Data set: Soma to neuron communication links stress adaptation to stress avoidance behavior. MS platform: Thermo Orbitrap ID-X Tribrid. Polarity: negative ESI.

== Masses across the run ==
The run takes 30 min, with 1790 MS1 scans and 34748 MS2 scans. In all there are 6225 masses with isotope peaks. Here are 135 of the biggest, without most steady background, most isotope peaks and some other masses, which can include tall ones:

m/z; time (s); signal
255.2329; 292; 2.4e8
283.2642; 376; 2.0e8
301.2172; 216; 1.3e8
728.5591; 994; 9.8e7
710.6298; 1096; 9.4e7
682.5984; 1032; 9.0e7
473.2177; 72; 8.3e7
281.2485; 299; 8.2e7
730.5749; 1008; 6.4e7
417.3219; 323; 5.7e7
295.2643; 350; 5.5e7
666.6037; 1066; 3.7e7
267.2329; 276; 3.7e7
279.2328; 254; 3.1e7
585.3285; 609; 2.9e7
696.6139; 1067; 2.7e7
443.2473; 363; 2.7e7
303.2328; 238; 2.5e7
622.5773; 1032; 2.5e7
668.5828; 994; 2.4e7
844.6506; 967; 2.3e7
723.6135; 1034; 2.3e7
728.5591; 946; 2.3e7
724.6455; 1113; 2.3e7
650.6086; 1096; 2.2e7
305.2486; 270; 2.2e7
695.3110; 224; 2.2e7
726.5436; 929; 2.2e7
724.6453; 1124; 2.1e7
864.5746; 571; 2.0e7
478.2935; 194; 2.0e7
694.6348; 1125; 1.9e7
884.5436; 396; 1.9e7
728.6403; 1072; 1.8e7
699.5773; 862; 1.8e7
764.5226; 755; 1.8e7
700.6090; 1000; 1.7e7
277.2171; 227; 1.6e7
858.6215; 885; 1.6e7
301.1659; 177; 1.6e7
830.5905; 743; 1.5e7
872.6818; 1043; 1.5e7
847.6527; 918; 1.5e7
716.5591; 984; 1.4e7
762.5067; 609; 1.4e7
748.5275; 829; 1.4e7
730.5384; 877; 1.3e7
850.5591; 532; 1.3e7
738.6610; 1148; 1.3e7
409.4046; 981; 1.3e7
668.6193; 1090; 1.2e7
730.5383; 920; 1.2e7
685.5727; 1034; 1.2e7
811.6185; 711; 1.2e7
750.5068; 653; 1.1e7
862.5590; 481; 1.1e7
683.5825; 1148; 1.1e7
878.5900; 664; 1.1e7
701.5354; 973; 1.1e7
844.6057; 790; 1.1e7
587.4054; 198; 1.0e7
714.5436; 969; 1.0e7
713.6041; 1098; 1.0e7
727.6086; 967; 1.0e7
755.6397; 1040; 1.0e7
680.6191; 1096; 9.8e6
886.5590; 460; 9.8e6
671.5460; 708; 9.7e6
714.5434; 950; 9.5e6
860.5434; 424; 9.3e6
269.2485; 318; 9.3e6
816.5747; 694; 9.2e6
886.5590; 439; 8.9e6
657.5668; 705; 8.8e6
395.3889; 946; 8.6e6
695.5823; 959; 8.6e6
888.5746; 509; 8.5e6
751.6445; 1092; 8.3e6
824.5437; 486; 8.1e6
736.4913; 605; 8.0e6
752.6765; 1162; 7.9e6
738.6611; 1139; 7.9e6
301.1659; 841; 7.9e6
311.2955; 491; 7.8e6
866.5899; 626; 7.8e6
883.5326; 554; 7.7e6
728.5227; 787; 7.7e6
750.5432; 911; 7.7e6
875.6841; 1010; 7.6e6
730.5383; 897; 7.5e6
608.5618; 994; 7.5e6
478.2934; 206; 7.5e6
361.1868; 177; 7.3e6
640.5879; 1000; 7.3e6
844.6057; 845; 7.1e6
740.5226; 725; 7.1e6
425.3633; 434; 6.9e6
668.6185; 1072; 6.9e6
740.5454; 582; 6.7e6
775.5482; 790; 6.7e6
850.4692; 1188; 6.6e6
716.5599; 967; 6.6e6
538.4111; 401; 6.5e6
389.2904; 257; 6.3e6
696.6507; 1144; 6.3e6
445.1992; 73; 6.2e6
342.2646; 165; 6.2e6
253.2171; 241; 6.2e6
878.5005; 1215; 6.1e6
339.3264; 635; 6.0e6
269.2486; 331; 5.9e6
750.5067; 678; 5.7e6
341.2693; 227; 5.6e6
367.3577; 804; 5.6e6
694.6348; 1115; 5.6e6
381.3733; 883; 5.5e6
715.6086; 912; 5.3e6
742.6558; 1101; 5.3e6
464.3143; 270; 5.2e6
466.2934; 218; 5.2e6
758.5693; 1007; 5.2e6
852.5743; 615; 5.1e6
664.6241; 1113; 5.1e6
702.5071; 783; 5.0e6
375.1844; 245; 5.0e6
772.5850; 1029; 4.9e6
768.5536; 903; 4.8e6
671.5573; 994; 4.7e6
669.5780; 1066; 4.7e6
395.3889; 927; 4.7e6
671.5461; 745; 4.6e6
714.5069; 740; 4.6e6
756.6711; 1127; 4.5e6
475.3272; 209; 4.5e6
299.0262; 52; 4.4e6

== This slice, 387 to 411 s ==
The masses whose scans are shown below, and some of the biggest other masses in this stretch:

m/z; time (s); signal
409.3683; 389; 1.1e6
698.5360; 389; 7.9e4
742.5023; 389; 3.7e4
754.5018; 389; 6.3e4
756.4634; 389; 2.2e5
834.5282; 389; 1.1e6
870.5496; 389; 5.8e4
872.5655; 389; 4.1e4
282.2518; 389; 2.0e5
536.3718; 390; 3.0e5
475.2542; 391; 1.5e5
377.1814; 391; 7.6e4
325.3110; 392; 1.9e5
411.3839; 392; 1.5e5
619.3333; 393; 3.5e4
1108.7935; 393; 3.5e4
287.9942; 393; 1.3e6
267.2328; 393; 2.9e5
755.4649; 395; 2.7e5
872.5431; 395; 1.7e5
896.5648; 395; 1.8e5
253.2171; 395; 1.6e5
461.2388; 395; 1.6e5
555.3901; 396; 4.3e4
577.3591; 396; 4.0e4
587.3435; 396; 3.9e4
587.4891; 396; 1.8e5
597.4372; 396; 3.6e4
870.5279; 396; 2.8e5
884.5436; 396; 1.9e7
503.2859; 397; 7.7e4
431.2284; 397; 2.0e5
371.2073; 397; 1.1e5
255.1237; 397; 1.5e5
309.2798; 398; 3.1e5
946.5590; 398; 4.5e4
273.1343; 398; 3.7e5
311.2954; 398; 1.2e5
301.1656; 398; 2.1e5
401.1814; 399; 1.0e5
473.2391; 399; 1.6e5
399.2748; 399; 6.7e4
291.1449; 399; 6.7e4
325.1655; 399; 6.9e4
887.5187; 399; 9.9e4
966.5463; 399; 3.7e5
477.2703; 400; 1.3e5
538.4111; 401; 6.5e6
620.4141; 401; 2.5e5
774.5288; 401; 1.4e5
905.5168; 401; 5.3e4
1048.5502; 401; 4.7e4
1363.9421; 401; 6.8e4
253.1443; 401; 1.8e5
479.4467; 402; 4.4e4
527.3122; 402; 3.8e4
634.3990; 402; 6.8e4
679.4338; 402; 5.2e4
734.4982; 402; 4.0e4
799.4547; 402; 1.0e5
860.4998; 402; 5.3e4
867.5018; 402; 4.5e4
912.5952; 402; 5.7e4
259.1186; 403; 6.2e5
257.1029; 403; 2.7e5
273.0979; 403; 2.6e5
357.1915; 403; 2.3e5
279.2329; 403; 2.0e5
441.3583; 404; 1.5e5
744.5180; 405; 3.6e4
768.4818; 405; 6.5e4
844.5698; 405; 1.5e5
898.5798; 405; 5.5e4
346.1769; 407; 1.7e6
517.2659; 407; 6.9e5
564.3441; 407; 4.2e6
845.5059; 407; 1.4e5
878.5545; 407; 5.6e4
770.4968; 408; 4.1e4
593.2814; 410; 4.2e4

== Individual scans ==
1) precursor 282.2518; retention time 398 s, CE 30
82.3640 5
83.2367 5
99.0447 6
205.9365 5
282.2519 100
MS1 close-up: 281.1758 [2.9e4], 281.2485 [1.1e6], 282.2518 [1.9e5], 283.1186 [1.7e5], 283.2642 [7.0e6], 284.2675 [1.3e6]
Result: Ion formula probably C18H33O2-. What was isolated is the M+1 isotope of that ion.

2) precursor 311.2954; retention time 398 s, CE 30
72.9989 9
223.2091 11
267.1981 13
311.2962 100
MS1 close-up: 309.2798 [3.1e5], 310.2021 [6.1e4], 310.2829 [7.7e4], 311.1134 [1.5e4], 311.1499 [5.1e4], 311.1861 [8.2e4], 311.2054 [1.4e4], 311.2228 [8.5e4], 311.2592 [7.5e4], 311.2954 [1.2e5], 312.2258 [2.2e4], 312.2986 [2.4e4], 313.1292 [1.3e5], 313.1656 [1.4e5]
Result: Ion formula probably C20H39O2-. A better scan would help confirm this. The spectrum may be mixed.

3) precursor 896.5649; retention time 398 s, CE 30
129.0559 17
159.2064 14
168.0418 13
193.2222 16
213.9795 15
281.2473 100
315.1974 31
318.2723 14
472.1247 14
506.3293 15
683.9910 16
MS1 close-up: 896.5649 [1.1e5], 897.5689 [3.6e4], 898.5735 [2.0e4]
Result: Unassigned.

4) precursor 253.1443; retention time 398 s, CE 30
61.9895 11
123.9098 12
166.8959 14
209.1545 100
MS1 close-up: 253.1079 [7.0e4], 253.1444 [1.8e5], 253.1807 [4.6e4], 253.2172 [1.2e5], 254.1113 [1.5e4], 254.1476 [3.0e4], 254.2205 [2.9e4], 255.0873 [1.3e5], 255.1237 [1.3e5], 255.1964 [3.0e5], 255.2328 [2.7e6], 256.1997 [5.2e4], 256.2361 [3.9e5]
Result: Ion formula probably C14H21O4-. The spectrum may be mixed.
Peaks: 209.1545 C13H21O2- loss of CO2

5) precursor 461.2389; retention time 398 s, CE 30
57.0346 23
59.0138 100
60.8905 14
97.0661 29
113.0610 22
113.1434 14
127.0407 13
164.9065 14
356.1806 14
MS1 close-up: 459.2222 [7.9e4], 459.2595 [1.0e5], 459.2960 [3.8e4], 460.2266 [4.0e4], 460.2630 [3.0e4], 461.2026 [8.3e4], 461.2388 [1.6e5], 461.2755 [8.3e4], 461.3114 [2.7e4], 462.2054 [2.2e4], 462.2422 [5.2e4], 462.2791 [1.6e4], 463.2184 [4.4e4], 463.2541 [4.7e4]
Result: Ion formula probably C22H37O10-. The spectrum may be mixed.
Peaks: 127.0407 C6H7O3-; 113.0610 C6H9O2-; 97.0661 C6H9O-; 59.0138 C2H3O2-; 57.0346 C3H5O-

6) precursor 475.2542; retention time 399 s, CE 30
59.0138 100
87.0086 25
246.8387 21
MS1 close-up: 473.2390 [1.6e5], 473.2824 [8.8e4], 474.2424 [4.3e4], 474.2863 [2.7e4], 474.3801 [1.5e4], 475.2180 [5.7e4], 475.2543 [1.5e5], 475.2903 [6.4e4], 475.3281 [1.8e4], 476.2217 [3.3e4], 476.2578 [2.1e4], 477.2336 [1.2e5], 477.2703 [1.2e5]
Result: Ion formula C23H39O10-; adduct and structure open. A better scan would help confirm this. The spectrum may be mixed.
Peaks: 87.0086 C3H3O3-; 59.0138 C2H3O2-

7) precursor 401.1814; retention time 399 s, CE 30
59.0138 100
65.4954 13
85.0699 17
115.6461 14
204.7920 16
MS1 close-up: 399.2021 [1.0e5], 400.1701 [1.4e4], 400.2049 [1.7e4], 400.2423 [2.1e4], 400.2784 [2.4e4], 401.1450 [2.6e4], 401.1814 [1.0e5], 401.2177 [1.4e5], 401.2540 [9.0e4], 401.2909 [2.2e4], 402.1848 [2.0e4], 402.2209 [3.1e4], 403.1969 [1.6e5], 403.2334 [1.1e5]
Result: Ion formula probably C19H29O9-. The spectrum may be mixed.
Peaks: 59.0138 C2H3O2-

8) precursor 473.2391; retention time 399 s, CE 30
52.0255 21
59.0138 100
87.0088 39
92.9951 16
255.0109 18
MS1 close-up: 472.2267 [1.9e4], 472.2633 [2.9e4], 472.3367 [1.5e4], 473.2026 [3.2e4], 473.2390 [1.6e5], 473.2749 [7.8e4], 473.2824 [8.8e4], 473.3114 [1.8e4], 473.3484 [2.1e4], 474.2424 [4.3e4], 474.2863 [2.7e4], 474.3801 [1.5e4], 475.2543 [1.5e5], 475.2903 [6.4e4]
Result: No confident match or formula. The spectrum may be mixed.

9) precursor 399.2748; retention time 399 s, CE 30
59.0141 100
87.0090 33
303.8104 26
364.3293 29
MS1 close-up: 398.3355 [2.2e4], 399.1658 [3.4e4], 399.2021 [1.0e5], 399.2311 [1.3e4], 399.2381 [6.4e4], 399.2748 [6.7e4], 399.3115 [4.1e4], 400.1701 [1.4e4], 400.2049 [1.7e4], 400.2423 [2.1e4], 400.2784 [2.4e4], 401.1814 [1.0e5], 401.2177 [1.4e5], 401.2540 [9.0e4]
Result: Ion formula probably C22H39O6-. The spectrum may be mixed.
Peaks: 87.0090 C3H3O3-; 59.0141 C2H3O2-

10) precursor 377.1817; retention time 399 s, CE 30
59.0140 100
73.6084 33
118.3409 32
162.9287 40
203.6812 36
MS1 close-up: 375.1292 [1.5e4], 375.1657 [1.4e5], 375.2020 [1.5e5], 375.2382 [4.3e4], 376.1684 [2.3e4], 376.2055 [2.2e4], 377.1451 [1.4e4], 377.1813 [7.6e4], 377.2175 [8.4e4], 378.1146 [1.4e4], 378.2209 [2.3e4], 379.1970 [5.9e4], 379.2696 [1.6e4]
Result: Ion formula probably C17H29O9-. A better scan would help confirm this. Some main peaks are unassigned, so the spectrum may be mixed. The spectrum may be mixed.

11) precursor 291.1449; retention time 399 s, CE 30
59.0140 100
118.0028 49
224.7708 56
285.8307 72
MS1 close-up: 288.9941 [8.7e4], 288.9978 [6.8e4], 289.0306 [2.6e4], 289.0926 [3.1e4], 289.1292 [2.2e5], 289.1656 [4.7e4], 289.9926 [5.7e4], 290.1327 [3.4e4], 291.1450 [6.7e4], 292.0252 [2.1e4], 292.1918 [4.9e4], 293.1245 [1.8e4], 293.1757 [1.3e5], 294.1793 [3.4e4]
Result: Ion formula C13H23O7-; adduct and structure open. This ion alone may not settle the call. Some main peaks are unassigned, so the spectrum may be mixed.

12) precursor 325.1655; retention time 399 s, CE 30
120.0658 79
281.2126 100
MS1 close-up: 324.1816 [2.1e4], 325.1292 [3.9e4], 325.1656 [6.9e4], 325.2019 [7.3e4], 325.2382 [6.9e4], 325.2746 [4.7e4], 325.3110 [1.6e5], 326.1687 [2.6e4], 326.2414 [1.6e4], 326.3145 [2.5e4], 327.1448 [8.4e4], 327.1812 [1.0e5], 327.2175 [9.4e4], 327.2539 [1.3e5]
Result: Ion formula probably C17H25O6-. This ion alone may not settle the call. The spectrum may be mixed.

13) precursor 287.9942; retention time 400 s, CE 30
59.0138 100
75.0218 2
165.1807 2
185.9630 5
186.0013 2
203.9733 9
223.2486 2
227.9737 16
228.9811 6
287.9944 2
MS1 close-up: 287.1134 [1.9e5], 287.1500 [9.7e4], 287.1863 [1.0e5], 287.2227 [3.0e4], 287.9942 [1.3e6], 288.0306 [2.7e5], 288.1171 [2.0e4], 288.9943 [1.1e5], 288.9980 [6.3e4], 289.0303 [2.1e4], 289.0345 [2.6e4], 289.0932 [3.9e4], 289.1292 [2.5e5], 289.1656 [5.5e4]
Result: Losses from the precursor: C2H4O2 to 227.9737. Tentative formulas, best first: C8H8N3O5P2-, score 0.64; C6H11NO8PS-, score 0.23. The first would be C8H9N3O5P2 as [M-H]-. If C8H8N3O5P2-: fragment formulas: 227.9737 C6H4N3O3P2-, 203.9733 C4H4N3O3P2-, 59.0138 C2H3O2-.

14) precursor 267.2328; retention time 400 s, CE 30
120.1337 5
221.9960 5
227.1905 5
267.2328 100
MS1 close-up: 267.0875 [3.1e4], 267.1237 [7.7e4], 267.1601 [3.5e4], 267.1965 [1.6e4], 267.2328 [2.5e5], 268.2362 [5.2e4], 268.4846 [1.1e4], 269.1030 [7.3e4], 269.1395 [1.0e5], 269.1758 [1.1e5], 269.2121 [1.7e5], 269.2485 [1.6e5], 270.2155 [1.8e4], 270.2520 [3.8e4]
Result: Ion formula C17H31O2-; adduct and structure open. A better scan would help confirm this.

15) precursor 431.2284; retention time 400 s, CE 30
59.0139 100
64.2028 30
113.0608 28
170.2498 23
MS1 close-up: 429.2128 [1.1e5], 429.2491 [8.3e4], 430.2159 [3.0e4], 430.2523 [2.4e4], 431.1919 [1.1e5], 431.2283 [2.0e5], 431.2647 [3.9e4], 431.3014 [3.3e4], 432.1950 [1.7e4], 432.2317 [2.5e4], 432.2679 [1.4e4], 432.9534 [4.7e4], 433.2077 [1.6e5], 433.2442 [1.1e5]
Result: Ion formula probably C21H35O9-. A better scan would help confirm this.
Peaks: 113.0608 C6H9O2-; 59.0139 C2H3O2-

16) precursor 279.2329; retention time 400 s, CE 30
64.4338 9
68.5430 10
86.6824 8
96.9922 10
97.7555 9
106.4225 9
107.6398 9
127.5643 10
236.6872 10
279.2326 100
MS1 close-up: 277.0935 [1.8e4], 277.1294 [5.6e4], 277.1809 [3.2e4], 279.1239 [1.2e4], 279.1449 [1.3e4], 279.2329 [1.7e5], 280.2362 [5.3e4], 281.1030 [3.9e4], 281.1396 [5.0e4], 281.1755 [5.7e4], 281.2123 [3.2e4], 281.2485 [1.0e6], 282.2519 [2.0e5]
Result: Ion formula C18H31O2-; adduct and structure open. May be an in-source fragment.

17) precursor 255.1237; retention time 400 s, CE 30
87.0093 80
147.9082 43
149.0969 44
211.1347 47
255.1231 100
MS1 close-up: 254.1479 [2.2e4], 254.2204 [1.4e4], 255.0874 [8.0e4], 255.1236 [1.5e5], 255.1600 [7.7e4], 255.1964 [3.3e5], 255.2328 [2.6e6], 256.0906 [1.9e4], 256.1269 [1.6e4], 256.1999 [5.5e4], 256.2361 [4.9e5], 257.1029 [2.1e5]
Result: Ion formula probably C13H19O5-. The spectrum may be mixed.
Peaks: 255.1231 C13H19O5- precursor; 211.1347 C12H19O3- loss of CO2; 149.0969 C10H13O-; 87.0093 C3H3O3-

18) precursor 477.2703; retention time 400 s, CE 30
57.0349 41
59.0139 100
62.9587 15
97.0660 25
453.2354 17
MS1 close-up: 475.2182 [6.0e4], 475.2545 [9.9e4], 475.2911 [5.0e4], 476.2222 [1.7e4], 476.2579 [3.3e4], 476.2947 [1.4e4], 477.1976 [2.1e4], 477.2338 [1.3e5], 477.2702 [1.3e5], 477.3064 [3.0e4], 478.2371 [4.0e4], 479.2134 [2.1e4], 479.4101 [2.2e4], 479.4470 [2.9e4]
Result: Ion formula probably C23H41O10-. A better scan would help confirm this. The spectrum may be mixed.
Peaks: 97.0660 C6H9O-; 59.0139 C2H3O2-; 57.0349 C3H5O-

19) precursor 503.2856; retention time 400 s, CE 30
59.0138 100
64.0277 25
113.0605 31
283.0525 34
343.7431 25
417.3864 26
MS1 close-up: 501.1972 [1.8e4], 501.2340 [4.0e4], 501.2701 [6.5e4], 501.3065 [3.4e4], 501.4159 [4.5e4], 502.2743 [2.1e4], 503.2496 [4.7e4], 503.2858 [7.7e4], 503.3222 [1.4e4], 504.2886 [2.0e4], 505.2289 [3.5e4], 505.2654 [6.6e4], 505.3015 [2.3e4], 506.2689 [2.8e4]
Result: Ion formula probably C25H43O10-. This ion alone may not settle the call.
Peaks: 113.0605 C6H9O2-; 59.0138 C2H3O2-

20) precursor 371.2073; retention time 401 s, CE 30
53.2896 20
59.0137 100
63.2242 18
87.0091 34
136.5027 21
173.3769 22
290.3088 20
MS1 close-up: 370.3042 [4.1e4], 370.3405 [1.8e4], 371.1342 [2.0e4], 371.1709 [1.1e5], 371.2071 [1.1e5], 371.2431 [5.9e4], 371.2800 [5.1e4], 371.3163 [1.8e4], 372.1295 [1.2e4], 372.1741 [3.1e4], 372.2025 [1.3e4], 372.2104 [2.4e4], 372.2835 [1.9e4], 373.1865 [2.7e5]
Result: Ion formula probably C19H31O7-. The spectrum may be mixed.
Peaks: 87.0091 C3H3O3-; 59.0137 C2H3O2-

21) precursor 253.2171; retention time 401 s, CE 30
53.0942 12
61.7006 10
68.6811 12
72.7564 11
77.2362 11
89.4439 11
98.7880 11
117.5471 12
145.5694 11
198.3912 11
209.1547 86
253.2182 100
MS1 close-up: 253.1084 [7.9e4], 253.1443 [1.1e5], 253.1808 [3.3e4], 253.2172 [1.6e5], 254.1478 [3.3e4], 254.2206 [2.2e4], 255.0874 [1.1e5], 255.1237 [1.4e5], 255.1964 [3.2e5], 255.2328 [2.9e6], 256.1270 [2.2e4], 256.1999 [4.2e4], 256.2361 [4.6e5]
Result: Ion formula C16H29O2-; adduct and structure open. A better scan would help confirm this. The spectrum may be mixed.

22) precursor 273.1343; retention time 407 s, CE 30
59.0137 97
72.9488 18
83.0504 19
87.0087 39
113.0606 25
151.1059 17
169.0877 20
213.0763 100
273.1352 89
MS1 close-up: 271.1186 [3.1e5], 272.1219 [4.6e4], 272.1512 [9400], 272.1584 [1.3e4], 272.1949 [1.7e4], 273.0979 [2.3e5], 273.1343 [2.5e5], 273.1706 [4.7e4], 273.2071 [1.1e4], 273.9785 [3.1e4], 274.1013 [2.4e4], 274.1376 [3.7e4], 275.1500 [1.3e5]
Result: Ion formula C13H21O6-; adduct and structure open.
Peaks: 273.1352 C13H21O6- precursor; 213.0763 C10H13O5- loss of C3H8O; 169.0877 C9H13O3-; 113.0606 C6H9O2-; 87.0087 C3H3O3-; 83.0504 C5H7O-; 59.0137 C2H3O2-

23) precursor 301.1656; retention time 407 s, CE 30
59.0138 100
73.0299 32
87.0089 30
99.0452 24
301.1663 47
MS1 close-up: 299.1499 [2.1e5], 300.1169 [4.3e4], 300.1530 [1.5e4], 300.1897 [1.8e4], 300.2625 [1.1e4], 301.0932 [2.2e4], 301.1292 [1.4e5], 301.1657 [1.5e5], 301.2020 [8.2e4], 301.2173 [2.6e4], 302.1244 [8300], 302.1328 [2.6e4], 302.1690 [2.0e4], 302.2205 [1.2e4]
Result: Ion formula C15H25O6-; adduct and structure open.
Peaks: 301.1663 C15H25O6- precursor; 99.0452 C5H7O2-; 87.0089 C3H3O3-; 73.0299 C3H5O2-; 59.0138 C2H3O2-

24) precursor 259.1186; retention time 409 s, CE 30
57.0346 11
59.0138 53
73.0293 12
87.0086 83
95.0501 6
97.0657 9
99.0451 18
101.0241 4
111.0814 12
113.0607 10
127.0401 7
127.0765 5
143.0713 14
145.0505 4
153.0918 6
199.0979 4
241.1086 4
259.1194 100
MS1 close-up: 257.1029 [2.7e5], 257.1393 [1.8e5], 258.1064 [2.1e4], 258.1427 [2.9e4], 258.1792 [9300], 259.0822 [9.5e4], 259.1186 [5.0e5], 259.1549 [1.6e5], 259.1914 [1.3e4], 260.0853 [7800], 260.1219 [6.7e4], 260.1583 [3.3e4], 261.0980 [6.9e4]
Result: Ion formula C12H19O6-; adduct and structure open.
Peaks: 259.1194 C12H19O6- precursor; 241.1086 C12H17O5- loss of H2O; 199.0979 C10H15O4- loss of C2H4O2; 153.0918 C9H13O2-; 145.0505 C6H9O4-; 143.0713 C7H11O3-; 127.0765 C7H11O2-; 127.0401 C6H7O3-; 113.0607 C6H9O2-; 111.0814 C7H11O-; 101.0241 C4H5O3-; 99.0451 C5H7O2-; 97.0657 C6H9O-; 95.0501 C6H7O-; 87.0086 C3H3O3-; 73.0293 C3H5O2-; 59.0138 C2H3O2-; 57.0346 C3H5O-

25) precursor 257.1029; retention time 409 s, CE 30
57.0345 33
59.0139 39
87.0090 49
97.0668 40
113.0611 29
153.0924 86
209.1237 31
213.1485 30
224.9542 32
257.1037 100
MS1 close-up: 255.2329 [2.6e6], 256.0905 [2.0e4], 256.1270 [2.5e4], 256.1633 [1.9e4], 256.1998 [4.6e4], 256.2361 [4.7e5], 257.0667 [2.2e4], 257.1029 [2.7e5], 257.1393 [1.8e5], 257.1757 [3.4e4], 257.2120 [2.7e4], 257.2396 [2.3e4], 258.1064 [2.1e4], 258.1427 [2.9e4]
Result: Ion formula C12H17O6-; adduct and structure open.
Peaks: 257.1037 C12H17O6- precursor; 153.0924 C9H13O2-; 113.0611 C6H9O2-; 97.0668 C6H9O-; 87.0090 C3H3O3-; 59.0139 C2H3O2-; 57.0345 C3H5O-

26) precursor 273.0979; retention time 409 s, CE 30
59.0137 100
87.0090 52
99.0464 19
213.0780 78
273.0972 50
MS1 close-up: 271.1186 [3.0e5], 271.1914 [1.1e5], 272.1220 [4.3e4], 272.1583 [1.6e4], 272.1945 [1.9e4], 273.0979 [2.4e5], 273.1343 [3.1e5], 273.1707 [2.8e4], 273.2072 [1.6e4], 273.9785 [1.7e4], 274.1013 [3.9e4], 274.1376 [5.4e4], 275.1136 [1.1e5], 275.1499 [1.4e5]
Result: Ion formula C12H17O7-; adduct and structure open.
Peaks: 273.0972 C12H17O7- precursor; 87.0090 C3H3O3-; 59.0137 C2H3O2-

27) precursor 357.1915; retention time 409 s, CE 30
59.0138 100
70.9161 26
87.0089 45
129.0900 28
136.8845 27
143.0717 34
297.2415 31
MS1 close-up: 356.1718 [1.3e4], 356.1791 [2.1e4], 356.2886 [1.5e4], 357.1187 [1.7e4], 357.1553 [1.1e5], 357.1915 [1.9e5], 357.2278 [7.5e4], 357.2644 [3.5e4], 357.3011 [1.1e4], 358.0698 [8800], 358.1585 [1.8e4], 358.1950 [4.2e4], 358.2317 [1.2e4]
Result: Ion formula C18H29O7-; adduct and structure open.
Peaks: 143.0717 C7H11O3-; 87.0089 C3H3O3-; 59.0138 C2H3O2-

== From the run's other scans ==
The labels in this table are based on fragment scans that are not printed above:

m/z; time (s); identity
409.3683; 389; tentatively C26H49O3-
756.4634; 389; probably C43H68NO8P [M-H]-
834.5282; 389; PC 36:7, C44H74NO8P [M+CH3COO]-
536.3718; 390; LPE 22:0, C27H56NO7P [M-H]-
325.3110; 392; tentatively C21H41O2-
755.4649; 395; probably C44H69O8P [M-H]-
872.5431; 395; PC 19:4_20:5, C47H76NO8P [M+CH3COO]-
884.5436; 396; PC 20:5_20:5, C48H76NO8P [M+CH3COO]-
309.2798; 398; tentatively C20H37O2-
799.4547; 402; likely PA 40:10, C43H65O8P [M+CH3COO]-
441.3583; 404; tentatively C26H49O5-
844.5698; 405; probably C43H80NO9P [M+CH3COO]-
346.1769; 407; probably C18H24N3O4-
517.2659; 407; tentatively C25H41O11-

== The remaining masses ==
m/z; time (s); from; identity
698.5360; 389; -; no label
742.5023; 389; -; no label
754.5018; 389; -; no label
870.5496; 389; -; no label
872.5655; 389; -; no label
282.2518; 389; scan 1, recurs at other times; perhaps an isotope peak of C18H33O2- (perhaps background, or a peak's tail)
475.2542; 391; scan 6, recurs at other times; probably C23H39O10- (the spectrum may be mixed) (perhaps background, or a peak's tail)
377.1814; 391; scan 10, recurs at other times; tentatively C17H29O9- (the spectrum may be mixed) (perhaps background, or a peak's tail)
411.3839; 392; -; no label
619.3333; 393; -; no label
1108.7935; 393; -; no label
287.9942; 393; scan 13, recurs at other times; no label (perhaps background, or a peak's tail)
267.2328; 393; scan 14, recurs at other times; probably C17H31O2- (perhaps background, or a peak's tail)
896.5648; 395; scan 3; no label
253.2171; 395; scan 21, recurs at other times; probably C16H29O2- (the spectrum may be mixed) (perhaps background, or a peak's tail)
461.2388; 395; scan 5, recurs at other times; tentatively C22H37O10- (the spectrum may be mixed) (perhaps background, or a peak's tail)
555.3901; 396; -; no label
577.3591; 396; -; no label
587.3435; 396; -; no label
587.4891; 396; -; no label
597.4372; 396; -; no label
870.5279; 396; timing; probably [M+HCOO]- of the molecule that gives 884.5436 (PC 20:5_20:5)
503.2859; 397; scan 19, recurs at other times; tentatively C25H43O10- (perhaps background, or a peak's tail)
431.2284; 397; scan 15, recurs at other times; tentatively C21H35O9- (perhaps background, or a peak's tail)
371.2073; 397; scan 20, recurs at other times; tentatively C19H31O7- (the spectrum may be mixed) (perhaps background, or a peak's tail)
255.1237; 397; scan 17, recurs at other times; tentatively C13H19O5- (the spectrum may be mixed) (perhaps background, or a peak's tail)
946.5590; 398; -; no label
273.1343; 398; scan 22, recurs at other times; C13H21O6- (perhaps background, or a peak's tail)
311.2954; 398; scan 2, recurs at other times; tentatively C20H39O2- (the spectrum may be mixed) (perhaps background, or a peak's tail)
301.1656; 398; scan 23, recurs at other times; C15H25O6- (perhaps background, or a peak's tail)
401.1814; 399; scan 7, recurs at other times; tentatively C19H29O9- (the spectrum may be mixed) (perhaps background, or a peak's tail)
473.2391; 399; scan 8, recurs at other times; no label (perhaps background, or a peak's tail)
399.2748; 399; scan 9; tentatively C22H39O6- (the spectrum may be mixed)
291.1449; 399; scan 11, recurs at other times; probably C13H23O7- (the spectrum may be mixed) (perhaps background, or a peak's tail)
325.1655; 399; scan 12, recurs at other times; tentatively C17H25O6- (the spectrum may be mixed) (perhaps background, or a peak's tail)
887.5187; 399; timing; probably [M+NO3]- of the molecule that gives 884.5436 (PC 20:5_20:5)
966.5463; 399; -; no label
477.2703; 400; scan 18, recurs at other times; tentatively C23H41O10- (the spectrum may be mixed) (perhaps background, or a peak's tail)
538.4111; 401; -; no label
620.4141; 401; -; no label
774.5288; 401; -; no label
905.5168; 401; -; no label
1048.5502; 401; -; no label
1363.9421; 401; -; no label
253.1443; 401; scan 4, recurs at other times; tentatively C14H21O4- (the spectrum may be mixed) (perhaps background, or a peak's tail)
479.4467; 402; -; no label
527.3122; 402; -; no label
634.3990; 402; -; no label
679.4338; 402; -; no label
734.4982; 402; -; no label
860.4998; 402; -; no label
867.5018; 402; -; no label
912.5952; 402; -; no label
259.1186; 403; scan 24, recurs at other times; C12H19O6- (perhaps background, or a peak's tail)
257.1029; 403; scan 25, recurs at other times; C12H17O6- (perhaps background, or a peak's tail)
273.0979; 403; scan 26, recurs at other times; C12H17O7- (perhaps background, or a peak's tail)
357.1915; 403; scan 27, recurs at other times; C18H29O7- (perhaps background, or a peak's tail)
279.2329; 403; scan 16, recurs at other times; probably C18H31O2- (perhaps background, or a peak's tail)
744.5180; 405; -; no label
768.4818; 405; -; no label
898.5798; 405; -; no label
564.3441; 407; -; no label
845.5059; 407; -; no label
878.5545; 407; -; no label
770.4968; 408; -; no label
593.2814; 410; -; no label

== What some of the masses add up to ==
- At 396 s, 3 masses probably come from one molecule, PC 20:5_20:5 (C48H76NO8P): 884.5436 [M+CH3COO]-, 870.5279 [M+HCOO]- and 887.5187 [M+NO3]-.